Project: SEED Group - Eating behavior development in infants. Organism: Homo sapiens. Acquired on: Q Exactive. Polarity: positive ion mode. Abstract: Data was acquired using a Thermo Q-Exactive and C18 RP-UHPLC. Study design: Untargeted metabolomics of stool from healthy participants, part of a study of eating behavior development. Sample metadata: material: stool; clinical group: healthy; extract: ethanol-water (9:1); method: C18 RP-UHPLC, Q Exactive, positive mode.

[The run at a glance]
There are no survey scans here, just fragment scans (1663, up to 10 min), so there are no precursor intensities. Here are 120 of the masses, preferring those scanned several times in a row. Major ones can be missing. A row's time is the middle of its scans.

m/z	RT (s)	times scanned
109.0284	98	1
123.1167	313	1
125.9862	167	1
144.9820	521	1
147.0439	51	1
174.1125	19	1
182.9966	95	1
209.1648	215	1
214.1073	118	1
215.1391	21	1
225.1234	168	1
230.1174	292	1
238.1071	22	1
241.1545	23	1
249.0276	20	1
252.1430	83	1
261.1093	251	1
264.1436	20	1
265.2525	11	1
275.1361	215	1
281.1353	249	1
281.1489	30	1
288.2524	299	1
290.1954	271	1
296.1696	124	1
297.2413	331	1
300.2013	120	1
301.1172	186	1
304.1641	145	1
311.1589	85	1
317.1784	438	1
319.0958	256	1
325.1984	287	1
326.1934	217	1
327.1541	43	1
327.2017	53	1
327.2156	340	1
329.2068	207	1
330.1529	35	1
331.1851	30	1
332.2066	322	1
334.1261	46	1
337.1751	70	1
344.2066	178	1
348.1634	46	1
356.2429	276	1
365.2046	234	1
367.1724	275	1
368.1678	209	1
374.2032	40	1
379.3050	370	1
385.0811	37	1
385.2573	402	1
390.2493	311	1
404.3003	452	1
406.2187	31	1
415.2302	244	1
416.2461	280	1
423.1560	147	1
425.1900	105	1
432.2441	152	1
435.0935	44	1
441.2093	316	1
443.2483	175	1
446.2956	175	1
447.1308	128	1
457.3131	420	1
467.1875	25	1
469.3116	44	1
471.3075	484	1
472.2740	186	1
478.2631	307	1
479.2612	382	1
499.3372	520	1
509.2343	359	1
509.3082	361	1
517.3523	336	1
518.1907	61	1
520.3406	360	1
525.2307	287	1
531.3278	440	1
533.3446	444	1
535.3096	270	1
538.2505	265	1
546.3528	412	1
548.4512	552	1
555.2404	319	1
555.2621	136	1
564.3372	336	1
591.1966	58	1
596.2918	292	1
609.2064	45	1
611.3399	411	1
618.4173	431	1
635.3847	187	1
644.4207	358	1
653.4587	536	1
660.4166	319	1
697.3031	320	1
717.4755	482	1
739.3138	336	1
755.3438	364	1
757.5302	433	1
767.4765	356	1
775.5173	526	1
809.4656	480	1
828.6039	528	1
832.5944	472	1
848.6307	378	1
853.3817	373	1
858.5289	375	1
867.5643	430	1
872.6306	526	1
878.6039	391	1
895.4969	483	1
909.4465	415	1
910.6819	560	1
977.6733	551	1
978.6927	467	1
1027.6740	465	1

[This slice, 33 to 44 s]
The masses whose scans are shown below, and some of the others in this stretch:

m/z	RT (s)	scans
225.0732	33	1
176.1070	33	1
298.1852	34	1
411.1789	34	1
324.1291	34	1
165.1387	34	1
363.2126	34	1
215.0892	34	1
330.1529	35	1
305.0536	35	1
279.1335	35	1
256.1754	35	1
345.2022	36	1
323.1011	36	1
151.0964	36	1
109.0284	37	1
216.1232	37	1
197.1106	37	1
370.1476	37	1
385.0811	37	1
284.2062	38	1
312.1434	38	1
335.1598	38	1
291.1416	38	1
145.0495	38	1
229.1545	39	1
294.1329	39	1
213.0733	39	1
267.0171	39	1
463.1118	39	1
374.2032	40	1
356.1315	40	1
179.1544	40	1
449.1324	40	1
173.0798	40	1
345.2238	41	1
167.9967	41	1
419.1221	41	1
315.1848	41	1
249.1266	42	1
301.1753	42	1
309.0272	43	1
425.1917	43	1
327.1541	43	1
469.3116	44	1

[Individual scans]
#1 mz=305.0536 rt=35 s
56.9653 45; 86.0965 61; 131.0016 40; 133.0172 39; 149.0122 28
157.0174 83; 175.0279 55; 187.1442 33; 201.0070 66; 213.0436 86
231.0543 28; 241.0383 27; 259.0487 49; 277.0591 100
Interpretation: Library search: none. No confident formula. Mass differences fit CO to 277.0591, CH2O2 to 259.0487, CH2O2 + H2O to 241.0383, C2H2O3 to 231.0543. Fragments with one fitting formula: 86.0965 C5H12N+. Often a marker: 86.0965 (leucine or isoleucine immonium); isomers are possible.

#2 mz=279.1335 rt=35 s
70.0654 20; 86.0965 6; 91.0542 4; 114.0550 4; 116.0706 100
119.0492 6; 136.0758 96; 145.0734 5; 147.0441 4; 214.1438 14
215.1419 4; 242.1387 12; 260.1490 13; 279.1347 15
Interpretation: Tentative: tyrosyl-proline (C14H18N2O4, [M+H]+), NC(Cc1ccc(O)cc1)C(=O)N1CCCC1C(=O)O, or a close isomer.
Peak assignments: m/z 279.1347 precursor; m/z 147.0441 C9H7O2+; m/z 136.0758 C8H10NO+; m/z 119.0492 C8H7O+; m/z 116.0706 C5H10NO2+; m/z 114.0550 C5H8NO2+; m/z 91.0542 C7H7+; m/z 86.0965 C5H12N+; m/z 70.0654 C4H8N+

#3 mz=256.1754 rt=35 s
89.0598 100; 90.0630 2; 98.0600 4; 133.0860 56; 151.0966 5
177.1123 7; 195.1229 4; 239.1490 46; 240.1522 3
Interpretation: Likely pentaethylene glycol, OCCOCCOCCOCCOCCO or a close isomer (C10H22O6, [M+NH4]+). Likely class: Organooxygen compounds.
Chance of each structure for C10H22O6 [M+NH4]+: pentaethylene glycol, OCCOCCOCCOCCOCCO, p=46%; other, p=54%
Peak assignments: m/z 239.1490 C10H23O6+; m/z 177.1123 C8H17O4+; m/z 151.0966 C6H15O4+; m/z 89.0598 C4H9O2+

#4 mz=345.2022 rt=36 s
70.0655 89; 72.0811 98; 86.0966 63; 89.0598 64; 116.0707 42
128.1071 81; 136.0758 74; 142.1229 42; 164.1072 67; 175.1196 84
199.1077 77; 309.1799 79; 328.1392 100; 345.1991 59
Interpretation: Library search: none. No confident formula. Mass differences fit C8H13NO5 to 142.1229. Fragments with one fitting formula: 164.1072 C10H14NO+, 142.1229 C8H16NO+, 136.0758 C8H10NO+, 128.1071 C7H14NO+, 116.0707 C5H10NO2+, 89.0598 C4H9O2+, 86.0966 C5H12N+, 72.0811 C4H10N+, 70.0655 C4H8N+. Often a marker: 136.0758 (tyrosine immonium), 89.0598 (polyethylene glycol unit), 86.0966 (leucine or isoleucine immonium); isomers are possible.

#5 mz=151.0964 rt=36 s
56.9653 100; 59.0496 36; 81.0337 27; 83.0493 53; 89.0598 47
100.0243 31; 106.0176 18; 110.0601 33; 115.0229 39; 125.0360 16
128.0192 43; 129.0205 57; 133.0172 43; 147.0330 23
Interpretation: C6H15O4+; most likely C6H14O4 as [M+H]+. No structure assigned. Much of the strong signal is not assigned to this ion.

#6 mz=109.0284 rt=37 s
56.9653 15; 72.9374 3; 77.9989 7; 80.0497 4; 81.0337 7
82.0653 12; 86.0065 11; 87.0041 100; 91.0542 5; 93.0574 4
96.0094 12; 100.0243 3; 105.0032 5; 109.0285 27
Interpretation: Best ion formula, uncertain: C6H5O2+. May be an in-source fragment. Much of the strong signal is not assigned to this ion.

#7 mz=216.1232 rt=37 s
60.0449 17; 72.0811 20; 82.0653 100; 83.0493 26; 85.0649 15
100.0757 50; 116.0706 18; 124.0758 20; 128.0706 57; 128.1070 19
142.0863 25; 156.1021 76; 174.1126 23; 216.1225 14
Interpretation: C10H18NO4+; most likely C10H17NO4 as [M+H]+. No structure assigned.
Peak assignments: m/z 216.1225 precursor; m/z 174.1126 C8H16NO3+; m/z 156.1021 C8H14NO2+; m/z 142.0863 C7H12NO2+; m/z 128.1070 C7H14NO+; m/z 128.0706 C6H10NO2+; m/z 124.0758 C7H10NO+; m/z 116.0706 C5H10NO2+; m/z 100.0757 C5H10NO+; m/z 85.0649 C5H9O+; m/z 83.0493 C5H7O+; m/z 82.0653 C5H8N+; m/z 72.0811 C4H10N+; m/z 60.0449 C2H6NO+

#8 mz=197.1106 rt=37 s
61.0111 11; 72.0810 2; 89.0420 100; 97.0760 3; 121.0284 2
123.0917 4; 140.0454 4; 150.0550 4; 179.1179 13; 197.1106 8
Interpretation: C10H17N2S+; most likely C10H16N2S as [M+H]+. No structure assigned.
Peak assignments: m/z 197.1106 precursor; m/z 123.0917 C7H11N2+; m/z 89.0420 C4H9S+; m/z 61.0111 C2H5S+

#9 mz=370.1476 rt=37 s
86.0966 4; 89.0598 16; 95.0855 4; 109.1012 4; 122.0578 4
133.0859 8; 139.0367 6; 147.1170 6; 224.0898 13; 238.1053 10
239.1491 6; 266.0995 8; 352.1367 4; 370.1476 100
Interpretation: Best ion formula, uncertain: C15H25NNaO8+. Another ion of the same compound would help confirm this.
Peak assignments: m/z 370.1476 precursor; m/z 352.1367 C15H23NNaO7+; m/z 266.0995 C11H17NNaO5+; m/z 239.1491 C10H23O6+; m/z 238.1053 C10H17NNaO4+; m/z 224.0898 C9H15NNaO4+; m/z 147.1170 C11H15+; m/z 139.0367 C5H8NaO3+; m/z 122.0578 C5H9NNaO+; m/z 109.1012 C8H13+; m/z 95.0855 C7H11+; m/z 89.0598 C4H9O2+; m/z 86.0966 C5H12N+

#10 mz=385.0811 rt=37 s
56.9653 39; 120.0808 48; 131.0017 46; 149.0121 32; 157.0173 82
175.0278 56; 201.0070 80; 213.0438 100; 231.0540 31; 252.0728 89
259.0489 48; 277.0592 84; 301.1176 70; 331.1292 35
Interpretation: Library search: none. Formula candidates: C14H17N4O7S+, score 0.32. Fragments with one fitting formula: 120.0808 C8H10N+. Often a marker: 120.0808 (phenylalanine immonium); isomers are possible.

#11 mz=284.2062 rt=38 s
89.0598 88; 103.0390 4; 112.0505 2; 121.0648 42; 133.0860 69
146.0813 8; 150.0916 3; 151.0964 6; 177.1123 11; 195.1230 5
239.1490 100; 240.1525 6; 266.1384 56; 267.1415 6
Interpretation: [M+NH4]+ of C12H26O6; best candidate, uncertain: 3,6,9,12,15-Pentaoxaheptadecan-1-ol, CCOCCOCCOCCOCCOCCO. Likely class: Organooxygen compounds.
Chance of each structure for C12H26O6 [M+NH4]+: 3,6,9,12,15-Pentaoxaheptadecan-1-ol, CCOCCOCCOCCOCCOCCO, p=52%; other, p=48%
Peak assignments: m/z 239.1490 C10H23O6+; m/z 195.1230 C8H19O5+; m/z 151.0964 C6H15O4+; m/z 121.0648 C8H9O+; m/z 103.0390 C4H7O3+; m/z 89.0598 C4H9O2+

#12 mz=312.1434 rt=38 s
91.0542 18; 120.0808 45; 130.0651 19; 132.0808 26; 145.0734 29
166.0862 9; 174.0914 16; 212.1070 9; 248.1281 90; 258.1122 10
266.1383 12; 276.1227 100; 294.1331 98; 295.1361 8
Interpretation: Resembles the [M+H]+ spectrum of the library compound (O=CC(NC(Cc1ccccc1)C(=O)O)C(O)C(O)C(O)CO, m/z 328.1391); the precursor differs by -O. That gives C15H21NO6 ([M+H]+). The formula is firmer than the structure.
Peak assignments: m/z 294.1331 C15H20NO5+; m/z 276.1227 C15H18NO4+; m/z 266.1383 C14H20NO4+; m/z 258.1122 C15H16NO3+; m/z 248.1281 C14H18NO3+; m/z 212.1070 C14H14NO+; m/z 174.0914 C11H12NO+; m/z 166.0862 C9H12NO2+; m/z 132.0808 C9H10N+; m/z 130.0651 C9H8N+; m/z 120.0808 C8H10N+; m/z 91.0542 C7H7+

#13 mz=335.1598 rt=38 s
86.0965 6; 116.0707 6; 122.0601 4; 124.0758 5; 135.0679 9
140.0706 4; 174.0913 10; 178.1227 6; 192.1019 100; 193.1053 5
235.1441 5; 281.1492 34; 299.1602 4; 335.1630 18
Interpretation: Composition C17H23N2O5+; not identified further. Another ion of the same compound would help confirm this.
Peak assignments: m/z 335.1630 precursor; m/z 281.1492 C14H21N2O4+; m/z 235.1441 C13H19N2O2+; m/z 192.1019 C11H14NO2+; m/z 178.1227 C11H16NO+; m/z 174.0913 C11H12NO+; m/z 140.0706 C7H10NO2+; m/z 124.0758 C7H10NO+; m/z 122.0601 C7H8NO+; m/z 116.0707 C5H10NO2+; m/z 86.0965 C5H12N+

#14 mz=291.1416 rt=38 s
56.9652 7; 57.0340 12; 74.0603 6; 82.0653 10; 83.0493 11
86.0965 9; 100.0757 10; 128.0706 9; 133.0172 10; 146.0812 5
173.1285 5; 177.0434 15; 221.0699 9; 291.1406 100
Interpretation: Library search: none. No confident formula. Fragments with one fitting formula: 173.1285 C8H17N2O2+, 146.0812 C6H12NO3+, 128.0706 C6H10NO2+, 100.0757 C5H10NO+, 86.0965 C5H12N+, 83.0493 C5H7O+, 82.0653 C5H8N+, 74.0603 C3H8NO+, 57.0340 C3H5O+. Often a marker: 86.0965 (leucine or isoleucine immonium); isomers are possible.

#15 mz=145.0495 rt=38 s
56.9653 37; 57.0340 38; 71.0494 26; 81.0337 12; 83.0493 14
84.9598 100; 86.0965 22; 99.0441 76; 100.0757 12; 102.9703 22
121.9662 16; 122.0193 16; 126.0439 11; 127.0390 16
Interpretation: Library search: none. No confident formula. Mass differences fit H2O to 127.0390, CH2O2 to 99.0441, CH2O2 + H2O to 81.0337, C2H2O3 to 71.0494. Fragments with one fitting formula: 127.0390 C6H7O3+, 99.0441 C5H7O2+, 83.0493 C5H7O+, 81.0337 C5H5O+, 71.0494 C4H7O+, 57.0340 C3H5O+.

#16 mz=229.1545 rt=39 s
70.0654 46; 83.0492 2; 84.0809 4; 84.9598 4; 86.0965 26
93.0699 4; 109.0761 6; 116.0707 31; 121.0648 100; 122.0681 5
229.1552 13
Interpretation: C11H21N2O3+; most likely C11H20N2O3 as [M+H]+. No structure assigned. Likely class: Carboxylic acids and derivatives.
Chance of each structure for C11H20N2O3 [M+H]+: Leucylproline, CC(C)CC(N)C(=O)N1CCCC1C(=O)O, p=14%; H-Ile-Pro-OH, CCC(C)C(N)C(=O)N1CCCC1C(=O)O, p=5%; other, p=81%
Peak assignments: m/z 229.1552 precursor; m/z 121.0648 C8H9O+; m/z 116.0707 C5H10NO2+; m/z 109.0761 C6H9N2+; m/z 93.0699 C7H9+; m/z 86.0965 C5H12N+; m/z 70.0654 C4H8N+

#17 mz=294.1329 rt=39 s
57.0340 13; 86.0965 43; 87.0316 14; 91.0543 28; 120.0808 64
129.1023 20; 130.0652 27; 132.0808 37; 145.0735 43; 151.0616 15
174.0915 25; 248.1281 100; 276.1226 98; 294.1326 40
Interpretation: Elutes with scan 12, and the two masses fit one molecule, C15H21NO6, as [M+H]+ there and [M+H-H2O]+ here. The ion is then C15H20NO5+.
Peak assignments: m/z 294.1326 precursor; m/z 276.1226 C15H18NO4+; m/z 248.1281 C14H18NO3+; m/z 174.0915 C11H12NO+; m/z 132.0808 C9H10N+; m/z 130.0652 C9H8N+; m/z 120.0808 C8H10N+; m/z 91.0543 C7H7+; m/z 86.0965 C5H12N+; m/z 57.0340 C3H5O+

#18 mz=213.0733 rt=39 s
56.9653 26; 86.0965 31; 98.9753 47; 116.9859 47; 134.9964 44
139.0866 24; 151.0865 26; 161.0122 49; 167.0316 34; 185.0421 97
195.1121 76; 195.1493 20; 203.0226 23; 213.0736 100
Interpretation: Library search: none. No confident formula. Mass differences fit C2H4 to 185.0421, C2H6O to 167.0316. Fragments with one fitting formula: 139.0866 C7H11N2O+.

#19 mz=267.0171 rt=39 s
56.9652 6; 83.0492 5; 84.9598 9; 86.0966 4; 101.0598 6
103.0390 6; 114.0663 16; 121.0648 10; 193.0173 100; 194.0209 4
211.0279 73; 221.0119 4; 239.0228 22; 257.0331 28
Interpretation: Likely metal adduct ion.

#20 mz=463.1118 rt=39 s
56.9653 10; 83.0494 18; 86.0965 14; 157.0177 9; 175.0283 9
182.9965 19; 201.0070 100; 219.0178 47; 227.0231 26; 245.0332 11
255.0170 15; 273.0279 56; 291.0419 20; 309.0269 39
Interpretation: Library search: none. No confident formula. Fragments with one fitting formula: 86.0965 C5H12N+, 83.0494 C5H7O+.

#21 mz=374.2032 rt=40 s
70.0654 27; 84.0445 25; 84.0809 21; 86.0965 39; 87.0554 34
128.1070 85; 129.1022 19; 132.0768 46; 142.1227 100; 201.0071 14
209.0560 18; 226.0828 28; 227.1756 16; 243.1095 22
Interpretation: Best ion formula, uncertain: C15H28N5O6+.
Chance of each structure for C15H27N5O6 [M+H]+: Asn-Gln-Leu, CC(C)CC(NC(=O)C(CCC(N)=O)NC(=O)C(N)CC(N)=O)C(=O)O, p=14%; Asn-Gln-Ile, CCC(C)C(NC(=O)C(CCC(N)=O)NC(=O)C(N)CC(N)=O)C(=O)O, p=7%; Gln-Asn-Leu, CC(C)CC(NC(=O)C(CC(N)=O)NC(=O)C(N)CCC(N)=O)C(=O)O, p=5%; other, p=74%
Peak assignments: m/z 243.1095 C9H15N4O4+; m/z 227.1756 C12H23N2O2+; m/z 226.0828 C9H12N3O4+; m/z 142.1227 C8H16NO+; m/z 132.0768 C4H10N3O2+; m/z 129.1022 C6H13N2O+; m/z 128.1070 C7H14NO+; m/z 87.0554 C3H7N2O+; m/z 86.0965 C5H12N+; m/z 84.0809 C5H10N+; m/z 84.0445 C4H6NO+; m/z 70.0654 C4H8N+

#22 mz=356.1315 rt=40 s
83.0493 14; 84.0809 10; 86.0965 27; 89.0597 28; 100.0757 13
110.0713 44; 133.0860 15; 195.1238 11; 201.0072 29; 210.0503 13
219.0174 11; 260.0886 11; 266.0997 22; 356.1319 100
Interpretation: Best ion formula, uncertain: C16H22NO8+. This scan alone may not settle the call.
Peak assignments: m/z 356.1319 precursor; m/z 260.0886 C11H16O7+•; m/z 100.0757 C5H10NO+; m/z 89.0597 C4H9O2+; m/z 86.0965 C5H12N+; m/z 84.0809 C5H10N+; m/z 83.0493 C5H7O+

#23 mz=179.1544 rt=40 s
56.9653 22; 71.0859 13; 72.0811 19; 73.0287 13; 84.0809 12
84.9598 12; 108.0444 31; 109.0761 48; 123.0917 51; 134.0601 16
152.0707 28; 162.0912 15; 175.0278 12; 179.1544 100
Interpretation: Best ion formula, uncertain: C11H19N2+.

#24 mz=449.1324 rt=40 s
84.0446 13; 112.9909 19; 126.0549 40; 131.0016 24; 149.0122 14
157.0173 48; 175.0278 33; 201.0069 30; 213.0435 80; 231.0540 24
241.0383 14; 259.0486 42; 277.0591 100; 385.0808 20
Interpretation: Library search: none. No confident formula. Fragments with one fitting formula: 126.0549 C6H8NO2+, 84.0446 C4H6NO+.

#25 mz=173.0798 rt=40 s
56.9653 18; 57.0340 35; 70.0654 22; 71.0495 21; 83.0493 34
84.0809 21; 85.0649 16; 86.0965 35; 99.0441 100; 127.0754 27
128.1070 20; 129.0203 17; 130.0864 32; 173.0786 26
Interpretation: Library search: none. No confident formula. Mass differences fit CH2O2 to 127.0754. Fragments with one fitting formula: 127.0754 C7H11O2+, 99.0441 C5H7O2+, 85.0649 C5H9O+, 83.0493 C5H7O+, 71.0495 C4H7O+, 70.0654 C4H8N+, 57.0340 C3H5O+. Often a marker: 70.0654 (proline immonium); isomers are possible.

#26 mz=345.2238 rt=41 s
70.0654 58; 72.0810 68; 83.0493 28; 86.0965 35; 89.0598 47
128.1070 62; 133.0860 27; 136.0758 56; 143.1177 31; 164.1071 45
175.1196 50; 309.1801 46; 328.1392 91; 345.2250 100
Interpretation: Best ion formula, uncertain: C14H29N6O4+. This scan alone may not settle the call.
Peak assignments: m/z 345.2250 precursor; m/z 309.1801 C14H23N5O3+•; m/z 175.1196 C6H15N4O2+; m/z 164.1071 C10H14NO+; m/z 143.1177 C7H15N2O+; m/z 136.0758 C8H10NO+; m/z 128.1070 C7H14NO+; m/z 86.0965 C5H12N+; m/z 83.0493 C5H7O+; m/z 72.0810 C4H10N+; m/z 70.0654 C4H8N+

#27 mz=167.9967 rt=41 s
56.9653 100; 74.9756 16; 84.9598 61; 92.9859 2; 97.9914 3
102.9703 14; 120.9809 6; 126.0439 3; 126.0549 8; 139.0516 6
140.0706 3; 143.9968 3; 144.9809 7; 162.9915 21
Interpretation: Probably not a sample metabolite as such: calcium adduct ion, CaC5H6NO3+.

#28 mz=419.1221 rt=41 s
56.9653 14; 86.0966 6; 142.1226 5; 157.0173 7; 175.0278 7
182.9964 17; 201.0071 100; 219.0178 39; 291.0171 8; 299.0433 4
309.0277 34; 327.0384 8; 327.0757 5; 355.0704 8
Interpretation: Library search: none. No confident formula. Fragments with one fitting formula: 142.1226 C8H16NO+, 86.0966 C5H12N+.

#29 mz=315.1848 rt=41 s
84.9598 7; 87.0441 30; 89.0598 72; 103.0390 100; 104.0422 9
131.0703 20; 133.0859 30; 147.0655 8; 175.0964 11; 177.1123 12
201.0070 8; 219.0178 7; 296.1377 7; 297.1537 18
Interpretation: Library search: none. No confident formula. Fragments with one fitting formula: 103.0390 C4H7O3+, 89.0598 C4H9O2+, 87.0441 C4H7O2+. Often a marker: 89.0598 (polyethylene glycol unit); isomers are possible.

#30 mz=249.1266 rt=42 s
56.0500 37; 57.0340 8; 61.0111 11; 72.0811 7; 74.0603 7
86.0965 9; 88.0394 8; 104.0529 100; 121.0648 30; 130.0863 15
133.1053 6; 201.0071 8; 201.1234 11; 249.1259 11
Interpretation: Likely met-val, CSCCC(N)C(=O)NC(C(=O)O)C(C)C or a close isomer (C10H20N2O3S, [M+H]+). Likely class: Carboxylic acids and derivatives.
Chance of each structure for C10H20N2O3S [M+H]+: met-val, CSCCC(N)C(=O)NC(C(=O)O)C(C)C, p=40%; other, p=60%
Peak assignments: m/z 249.1259 precursor; m/z 201.1234 C9H17N2O3+; m/z 133.1053 C7H17S+; m/z 130.0863 C6H12NO2+; m/z 121.0648 C8H9O+; m/z 104.0529 C4H10NS+; m/z 88.0394 C3H6NO2+; m/z 86.0965 C5H12N+; m/z 74.0603 C3H8NO+; m/z 72.0811 C4H10N+; m/z 61.0111 C2H5S+; m/z 57.0340 C3H5O+; m/z 56.0500 C3H6N+

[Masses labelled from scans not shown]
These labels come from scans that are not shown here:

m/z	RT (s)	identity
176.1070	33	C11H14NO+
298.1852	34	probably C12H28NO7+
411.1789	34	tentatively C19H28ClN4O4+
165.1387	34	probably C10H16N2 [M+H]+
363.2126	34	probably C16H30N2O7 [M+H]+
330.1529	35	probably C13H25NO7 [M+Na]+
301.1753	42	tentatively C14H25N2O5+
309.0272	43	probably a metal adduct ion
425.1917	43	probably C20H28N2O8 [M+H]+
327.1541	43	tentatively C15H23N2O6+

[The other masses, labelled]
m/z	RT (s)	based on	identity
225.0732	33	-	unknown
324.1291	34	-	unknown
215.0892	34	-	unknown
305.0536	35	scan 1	unknown
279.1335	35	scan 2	tentatively tyrosyl-proline or an isomer, C14H18N2O4 [M+H]+
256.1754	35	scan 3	likely pentaethylene glycol or an isomer, C10H22O6 [M+NH4]+, usually a lab contaminant
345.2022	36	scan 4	unknown
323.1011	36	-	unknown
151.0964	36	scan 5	probably C6H14O4 [M+H]+ (the spectrum may be mixed)
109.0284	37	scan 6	tentatively C6H5O2+ (the spectrum may be mixed)
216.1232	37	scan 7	probably C10H17NO4 [M+H]+
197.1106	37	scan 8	probably C10H16N2S [M+H]+
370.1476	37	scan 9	tentatively C15H25NNaO8+
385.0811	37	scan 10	unknown
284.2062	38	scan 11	tentatively 3,6,9,12,15-Pentaoxaheptadecan-1-ol, C12H26O6 [M+NH4]+, usually a lab contaminant
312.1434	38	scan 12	probably C15H21NO6 [M+H]+
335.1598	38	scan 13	probably C17H23N2O5+
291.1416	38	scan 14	unknown
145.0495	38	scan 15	unknown
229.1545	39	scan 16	probably C11H20N2O3 [M+H]+
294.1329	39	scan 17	C15H20NO5+
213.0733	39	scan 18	unknown
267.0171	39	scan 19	probably a metal adduct ion
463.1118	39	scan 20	unknown
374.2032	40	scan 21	tentatively C15H28N5O6+
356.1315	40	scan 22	tentatively C16H22NO8+
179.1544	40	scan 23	tentatively C11H19N2+
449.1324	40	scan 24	unknown
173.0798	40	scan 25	unknown
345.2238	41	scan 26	tentatively C14H29N6O4+
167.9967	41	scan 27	probably a calcium adduct ion
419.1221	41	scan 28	unknown
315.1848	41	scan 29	unknown
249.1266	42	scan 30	likely met-val or an isomer, C10H20N2O3S [M+H]+
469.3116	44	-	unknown